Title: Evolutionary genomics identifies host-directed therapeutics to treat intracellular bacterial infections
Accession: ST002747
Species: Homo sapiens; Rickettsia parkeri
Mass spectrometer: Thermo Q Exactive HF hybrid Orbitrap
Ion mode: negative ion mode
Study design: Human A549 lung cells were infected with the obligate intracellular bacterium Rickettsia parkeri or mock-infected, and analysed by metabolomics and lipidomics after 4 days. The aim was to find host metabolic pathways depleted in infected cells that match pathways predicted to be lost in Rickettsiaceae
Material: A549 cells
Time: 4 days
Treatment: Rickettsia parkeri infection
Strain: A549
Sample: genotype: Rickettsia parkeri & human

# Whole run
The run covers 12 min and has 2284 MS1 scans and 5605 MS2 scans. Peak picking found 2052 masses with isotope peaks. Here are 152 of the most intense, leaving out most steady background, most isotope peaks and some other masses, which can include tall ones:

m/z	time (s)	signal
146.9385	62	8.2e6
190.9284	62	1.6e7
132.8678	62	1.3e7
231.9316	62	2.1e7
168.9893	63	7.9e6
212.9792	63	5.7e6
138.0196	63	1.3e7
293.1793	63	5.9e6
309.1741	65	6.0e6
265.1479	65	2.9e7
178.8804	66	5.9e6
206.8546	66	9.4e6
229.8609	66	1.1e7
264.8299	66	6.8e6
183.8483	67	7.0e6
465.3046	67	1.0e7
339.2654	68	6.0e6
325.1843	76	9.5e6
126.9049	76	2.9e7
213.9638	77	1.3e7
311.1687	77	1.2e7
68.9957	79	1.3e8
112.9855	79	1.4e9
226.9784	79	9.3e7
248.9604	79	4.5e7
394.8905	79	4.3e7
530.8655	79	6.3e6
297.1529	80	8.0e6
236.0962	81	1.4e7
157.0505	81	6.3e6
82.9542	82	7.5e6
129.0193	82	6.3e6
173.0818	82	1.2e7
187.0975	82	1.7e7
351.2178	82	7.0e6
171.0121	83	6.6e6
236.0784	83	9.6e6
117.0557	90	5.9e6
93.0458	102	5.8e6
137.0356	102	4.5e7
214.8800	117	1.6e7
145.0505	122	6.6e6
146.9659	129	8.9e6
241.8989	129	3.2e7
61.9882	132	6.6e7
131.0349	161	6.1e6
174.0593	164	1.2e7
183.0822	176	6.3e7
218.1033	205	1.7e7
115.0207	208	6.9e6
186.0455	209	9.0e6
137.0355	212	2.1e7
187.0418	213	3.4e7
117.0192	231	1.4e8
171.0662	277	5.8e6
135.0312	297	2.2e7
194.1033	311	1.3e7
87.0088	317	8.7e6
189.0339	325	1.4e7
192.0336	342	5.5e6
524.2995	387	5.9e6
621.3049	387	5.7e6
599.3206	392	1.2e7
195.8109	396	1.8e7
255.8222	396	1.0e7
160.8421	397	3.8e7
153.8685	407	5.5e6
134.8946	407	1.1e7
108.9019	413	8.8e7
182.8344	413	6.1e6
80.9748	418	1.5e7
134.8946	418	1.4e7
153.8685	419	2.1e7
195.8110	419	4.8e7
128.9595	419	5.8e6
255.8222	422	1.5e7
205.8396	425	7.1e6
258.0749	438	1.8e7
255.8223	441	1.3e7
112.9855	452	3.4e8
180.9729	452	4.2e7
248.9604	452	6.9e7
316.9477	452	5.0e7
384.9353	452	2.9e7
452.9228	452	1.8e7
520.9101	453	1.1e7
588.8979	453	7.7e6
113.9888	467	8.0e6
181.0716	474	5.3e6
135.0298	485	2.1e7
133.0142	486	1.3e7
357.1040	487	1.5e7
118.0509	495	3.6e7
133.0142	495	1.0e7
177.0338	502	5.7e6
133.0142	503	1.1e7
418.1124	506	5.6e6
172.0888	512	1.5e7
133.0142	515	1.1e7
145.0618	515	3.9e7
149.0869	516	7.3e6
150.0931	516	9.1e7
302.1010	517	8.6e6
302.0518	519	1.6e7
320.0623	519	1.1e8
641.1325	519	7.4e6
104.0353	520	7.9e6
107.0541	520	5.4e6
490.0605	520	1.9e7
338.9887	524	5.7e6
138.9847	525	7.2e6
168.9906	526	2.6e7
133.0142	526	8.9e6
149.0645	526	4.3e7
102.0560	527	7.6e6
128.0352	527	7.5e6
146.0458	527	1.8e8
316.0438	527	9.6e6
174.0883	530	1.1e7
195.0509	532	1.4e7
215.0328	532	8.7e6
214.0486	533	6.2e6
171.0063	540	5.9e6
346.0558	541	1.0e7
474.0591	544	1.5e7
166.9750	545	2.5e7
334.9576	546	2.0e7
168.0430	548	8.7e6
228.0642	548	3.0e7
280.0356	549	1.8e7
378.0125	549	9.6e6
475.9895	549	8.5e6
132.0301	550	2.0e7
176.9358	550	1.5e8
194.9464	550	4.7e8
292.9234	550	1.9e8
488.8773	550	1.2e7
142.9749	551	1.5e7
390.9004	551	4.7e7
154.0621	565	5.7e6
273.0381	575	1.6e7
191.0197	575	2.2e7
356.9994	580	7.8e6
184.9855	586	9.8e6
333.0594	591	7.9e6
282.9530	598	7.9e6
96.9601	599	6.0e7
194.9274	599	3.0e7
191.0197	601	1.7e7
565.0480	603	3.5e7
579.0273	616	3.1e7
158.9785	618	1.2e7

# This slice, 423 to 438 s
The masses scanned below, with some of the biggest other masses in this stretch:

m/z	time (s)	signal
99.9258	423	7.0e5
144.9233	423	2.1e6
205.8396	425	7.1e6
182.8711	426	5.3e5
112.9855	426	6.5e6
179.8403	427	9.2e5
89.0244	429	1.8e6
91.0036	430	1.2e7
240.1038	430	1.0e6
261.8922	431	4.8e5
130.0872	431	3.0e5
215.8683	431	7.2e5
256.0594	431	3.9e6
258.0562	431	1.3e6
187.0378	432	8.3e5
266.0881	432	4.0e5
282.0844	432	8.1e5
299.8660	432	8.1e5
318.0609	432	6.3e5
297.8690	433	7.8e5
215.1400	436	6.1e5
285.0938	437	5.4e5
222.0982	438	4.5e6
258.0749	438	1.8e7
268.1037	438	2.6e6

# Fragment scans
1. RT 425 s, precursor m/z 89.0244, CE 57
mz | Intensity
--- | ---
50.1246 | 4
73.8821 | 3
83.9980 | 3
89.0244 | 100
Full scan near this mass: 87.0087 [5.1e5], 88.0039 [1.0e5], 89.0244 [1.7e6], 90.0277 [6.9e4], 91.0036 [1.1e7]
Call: Composition C3H5O3-; not identified further. This scan alone may not settle the call.

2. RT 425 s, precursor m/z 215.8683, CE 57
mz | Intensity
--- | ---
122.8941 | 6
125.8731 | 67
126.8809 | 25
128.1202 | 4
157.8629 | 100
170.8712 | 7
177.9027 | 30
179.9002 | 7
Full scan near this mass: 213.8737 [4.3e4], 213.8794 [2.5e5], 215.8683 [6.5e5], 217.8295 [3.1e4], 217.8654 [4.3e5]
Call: Likely inorganic or metal-containing ion.

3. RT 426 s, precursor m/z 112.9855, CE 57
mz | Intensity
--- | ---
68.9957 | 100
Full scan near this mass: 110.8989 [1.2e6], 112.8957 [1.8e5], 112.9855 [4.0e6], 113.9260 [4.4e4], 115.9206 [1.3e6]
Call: [M-H]- of C2HF3O2; best candidate, uncertain: Trifluoroacetic acid, O=C(O)C(F)(F)F.
Ranked candidates for C2HF3O2 [M-H]-: 0.55 Trifluoroacetic acid, O=C(O)C(F)(F)F | 0.10 2,2-difluoro-2-hydroxyacetyl fluoride, O=C(F)C(O)(F)F | 0.04 difluoromethyl carbonofluoridate, O=C(F)OC(F)F | 0.31 other
Annotated peaks: 68.9957 CF3- (CO2 lost)

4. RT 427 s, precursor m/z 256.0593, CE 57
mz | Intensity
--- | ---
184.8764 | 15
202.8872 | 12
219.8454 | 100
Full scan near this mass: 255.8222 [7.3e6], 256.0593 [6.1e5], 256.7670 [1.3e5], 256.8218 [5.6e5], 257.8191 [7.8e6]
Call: Likely inorganic or metal-containing ion. The spectrum may be mixed.

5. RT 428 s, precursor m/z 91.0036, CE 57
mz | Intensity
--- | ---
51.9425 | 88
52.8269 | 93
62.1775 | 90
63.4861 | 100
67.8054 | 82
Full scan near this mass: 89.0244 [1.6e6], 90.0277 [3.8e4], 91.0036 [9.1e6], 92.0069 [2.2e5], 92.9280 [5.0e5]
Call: Tentative composition C2H3O4-. This scan alone may not settle the call. Some main peaks are unassigned, so the spectrum may be mixed.

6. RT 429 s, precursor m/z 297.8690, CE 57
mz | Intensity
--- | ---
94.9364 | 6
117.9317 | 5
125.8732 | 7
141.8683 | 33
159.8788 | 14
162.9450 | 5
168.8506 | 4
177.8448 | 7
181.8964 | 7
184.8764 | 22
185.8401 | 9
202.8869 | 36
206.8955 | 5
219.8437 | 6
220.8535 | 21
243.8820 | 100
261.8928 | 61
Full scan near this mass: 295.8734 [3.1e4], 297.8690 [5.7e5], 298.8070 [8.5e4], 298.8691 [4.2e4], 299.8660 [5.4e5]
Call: Likely inorganic or metal-containing ion.

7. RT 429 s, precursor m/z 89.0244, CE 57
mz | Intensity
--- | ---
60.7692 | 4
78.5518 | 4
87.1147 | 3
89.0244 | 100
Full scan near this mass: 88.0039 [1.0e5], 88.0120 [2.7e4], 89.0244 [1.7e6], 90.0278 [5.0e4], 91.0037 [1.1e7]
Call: Tentative composition C3H5O3-. This scan alone may not settle the call.

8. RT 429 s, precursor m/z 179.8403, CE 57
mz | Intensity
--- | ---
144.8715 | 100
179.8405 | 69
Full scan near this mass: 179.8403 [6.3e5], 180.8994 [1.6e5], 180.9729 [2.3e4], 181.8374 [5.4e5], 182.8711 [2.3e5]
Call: Likely inorganic or metal-containing ion. This scan alone may not settle the call.

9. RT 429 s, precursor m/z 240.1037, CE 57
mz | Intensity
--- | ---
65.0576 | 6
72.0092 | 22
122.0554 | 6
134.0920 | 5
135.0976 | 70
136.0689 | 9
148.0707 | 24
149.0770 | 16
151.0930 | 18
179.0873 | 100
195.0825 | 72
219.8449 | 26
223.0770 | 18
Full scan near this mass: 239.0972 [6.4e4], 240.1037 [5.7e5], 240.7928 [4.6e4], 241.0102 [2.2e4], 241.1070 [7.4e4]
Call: Mass differences fit NH3 to 223.0770, CH3NO to 195.0825.

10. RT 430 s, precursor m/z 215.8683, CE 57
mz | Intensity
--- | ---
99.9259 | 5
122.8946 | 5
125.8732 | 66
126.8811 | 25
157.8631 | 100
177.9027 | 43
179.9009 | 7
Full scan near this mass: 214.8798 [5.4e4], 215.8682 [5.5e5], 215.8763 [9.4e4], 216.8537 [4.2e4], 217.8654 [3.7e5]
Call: Likely inorganic or metal-containing ion.

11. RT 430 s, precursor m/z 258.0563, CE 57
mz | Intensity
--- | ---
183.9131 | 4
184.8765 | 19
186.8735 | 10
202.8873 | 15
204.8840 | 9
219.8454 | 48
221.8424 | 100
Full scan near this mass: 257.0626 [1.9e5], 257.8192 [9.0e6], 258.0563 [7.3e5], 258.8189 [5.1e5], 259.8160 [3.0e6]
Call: Likely inorganic or metal-containing ion. The spectrum may be mixed.

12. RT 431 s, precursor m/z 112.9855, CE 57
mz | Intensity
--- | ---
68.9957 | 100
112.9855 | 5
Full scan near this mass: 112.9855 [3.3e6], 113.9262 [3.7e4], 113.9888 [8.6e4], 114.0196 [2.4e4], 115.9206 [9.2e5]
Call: Ion C2F3O2-, likely [M-H]- of C2HF3O2; structure open. This scan alone may not settle the call.
Ranked candidates for C2HF3O2 [M-H]-: 0.49 Trifluoroacetic acid, O=C(O)C(F)(F)F | 0.09 2,2-difluoro-2-hydroxyacetyl fluoride, O=C(F)C(O)(F)F | 0.03 difluoromethyl carbonofluoridate, O=C(F)OC(F)F | 0.39 other
Annotated peaks: 68.9957 CF3- (CO2 lost) | 112.9855 C2F3O2- (precursor)

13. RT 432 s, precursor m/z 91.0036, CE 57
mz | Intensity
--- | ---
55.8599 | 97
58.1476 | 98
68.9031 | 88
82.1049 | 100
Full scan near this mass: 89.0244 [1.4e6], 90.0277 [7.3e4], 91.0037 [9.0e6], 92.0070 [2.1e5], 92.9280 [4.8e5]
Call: Tentative composition C2H3O4-. This scan alone may not settle the call. Some main peaks are unassigned, so the spectrum may be mixed.

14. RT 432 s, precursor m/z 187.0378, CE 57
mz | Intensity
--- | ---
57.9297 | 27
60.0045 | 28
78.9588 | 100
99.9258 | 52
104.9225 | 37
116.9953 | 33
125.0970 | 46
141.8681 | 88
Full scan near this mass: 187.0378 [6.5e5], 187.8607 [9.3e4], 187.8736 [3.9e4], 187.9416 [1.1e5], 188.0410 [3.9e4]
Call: Likely inorganic or metal-containing ion.

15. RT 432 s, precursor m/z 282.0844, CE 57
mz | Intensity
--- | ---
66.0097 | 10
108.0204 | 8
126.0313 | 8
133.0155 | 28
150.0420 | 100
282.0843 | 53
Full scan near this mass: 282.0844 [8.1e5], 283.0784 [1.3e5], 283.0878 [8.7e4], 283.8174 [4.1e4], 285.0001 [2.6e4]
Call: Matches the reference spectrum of Guanosine. Formula C10H13N5O5, ion [M-H]-, structure Nc1nc(=O)c2ncn(C3OC(CO)C(O)C3O)c2[nH]1. No standard was run, so an isomer is possible.
Annotated peaks: 108.0204 C4H2N3O- | 126.0313 C4H4N3O2- | 150.0420 C5H4N5O- (*n1cnc2c(=O)nc(N)[nH]c21) | 282.0843 C10H12N5O5- (precursor)

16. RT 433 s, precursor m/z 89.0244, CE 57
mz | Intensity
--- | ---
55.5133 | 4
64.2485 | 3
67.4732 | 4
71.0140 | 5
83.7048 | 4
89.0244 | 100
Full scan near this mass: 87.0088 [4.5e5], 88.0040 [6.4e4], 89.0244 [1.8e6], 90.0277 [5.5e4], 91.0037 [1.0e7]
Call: Composition C3H5O3-; not identified further. This scan alone may not settle the call.

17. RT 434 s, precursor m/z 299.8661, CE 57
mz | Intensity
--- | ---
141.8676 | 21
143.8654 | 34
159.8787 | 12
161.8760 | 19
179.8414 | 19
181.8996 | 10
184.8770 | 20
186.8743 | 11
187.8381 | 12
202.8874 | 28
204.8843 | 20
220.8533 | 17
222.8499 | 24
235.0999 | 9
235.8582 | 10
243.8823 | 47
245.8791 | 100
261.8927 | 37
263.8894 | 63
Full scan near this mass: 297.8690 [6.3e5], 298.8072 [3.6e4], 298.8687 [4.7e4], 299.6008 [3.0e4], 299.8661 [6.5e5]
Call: Likely inorganic or metal-containing ion.

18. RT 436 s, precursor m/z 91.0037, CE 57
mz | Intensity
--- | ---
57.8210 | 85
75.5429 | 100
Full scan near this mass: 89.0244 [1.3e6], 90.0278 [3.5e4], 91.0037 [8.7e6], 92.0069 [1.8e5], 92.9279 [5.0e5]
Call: Tentative composition C2H3O4-. This scan alone may not settle the call. Some main peaks are unassigned, so the spectrum may be mixed.

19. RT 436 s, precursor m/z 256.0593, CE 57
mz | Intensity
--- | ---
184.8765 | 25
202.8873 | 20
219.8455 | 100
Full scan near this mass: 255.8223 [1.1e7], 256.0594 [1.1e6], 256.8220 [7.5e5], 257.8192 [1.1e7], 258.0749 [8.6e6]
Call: Likely inorganic or metal-containing ion. The spectrum may be mixed.

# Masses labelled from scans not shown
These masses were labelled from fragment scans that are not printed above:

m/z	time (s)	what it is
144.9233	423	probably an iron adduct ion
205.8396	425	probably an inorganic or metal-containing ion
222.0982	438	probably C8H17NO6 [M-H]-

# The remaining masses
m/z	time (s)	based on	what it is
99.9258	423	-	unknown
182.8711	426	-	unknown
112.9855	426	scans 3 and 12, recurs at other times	tentatively Trifluoroacetic acid, C2HF3O2 [M-H]-, usually a lab contaminant (perhaps background, or a peak's tail)
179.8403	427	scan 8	probably an inorganic or metal-containing ion
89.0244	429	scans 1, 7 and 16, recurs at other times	probably C3H5O3- (perhaps background, or a peak's tail)
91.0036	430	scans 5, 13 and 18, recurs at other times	tentatively C2H3O4- (the spectrum may be mixed) (perhaps background, or a peak's tail)
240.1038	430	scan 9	unknown
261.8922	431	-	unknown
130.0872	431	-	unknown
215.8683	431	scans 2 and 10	probably an inorganic or metal-containing ion
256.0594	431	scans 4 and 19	probably an inorganic or metal-containing ion
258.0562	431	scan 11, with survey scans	probably an isotope peak of 256.0594
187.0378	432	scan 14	probably an inorganic or metal-containing ion
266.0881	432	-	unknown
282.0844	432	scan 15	putatively Guanosine, C10H13N5O5 [M-H]-
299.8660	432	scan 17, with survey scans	probably an isotope peak of 297.8690
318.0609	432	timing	probably [M+Cl]- of the molecule that gives 282.0844 (putatively Guanosine)
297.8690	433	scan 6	probably an inorganic or metal-containing ion
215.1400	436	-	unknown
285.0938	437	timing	probably [M+NO3]- of the molecule that gives 222.0982 (C8H17NO6)
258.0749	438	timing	probably [M+Cl]- of the molecule that gives 222.0982 (C8H17NO6)
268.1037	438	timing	probably [M+HCOO]- of the molecule that gives 222.0982 (C8H17NO6)

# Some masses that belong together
- At 432 s, 2 masses probably come from one molecule, putatively Guanosine (C10H13N5O5): 282.0844 [M-H]- and 318.0609 [M+Cl]-.
- At 438 s, 4 masses probably come from one molecule, C8H17NO6: 222.0982 [M-H]-, 268.1037 [M+HCOO]-, 258.0749 [M+Cl]- and 285.0938 [M+NO3]-.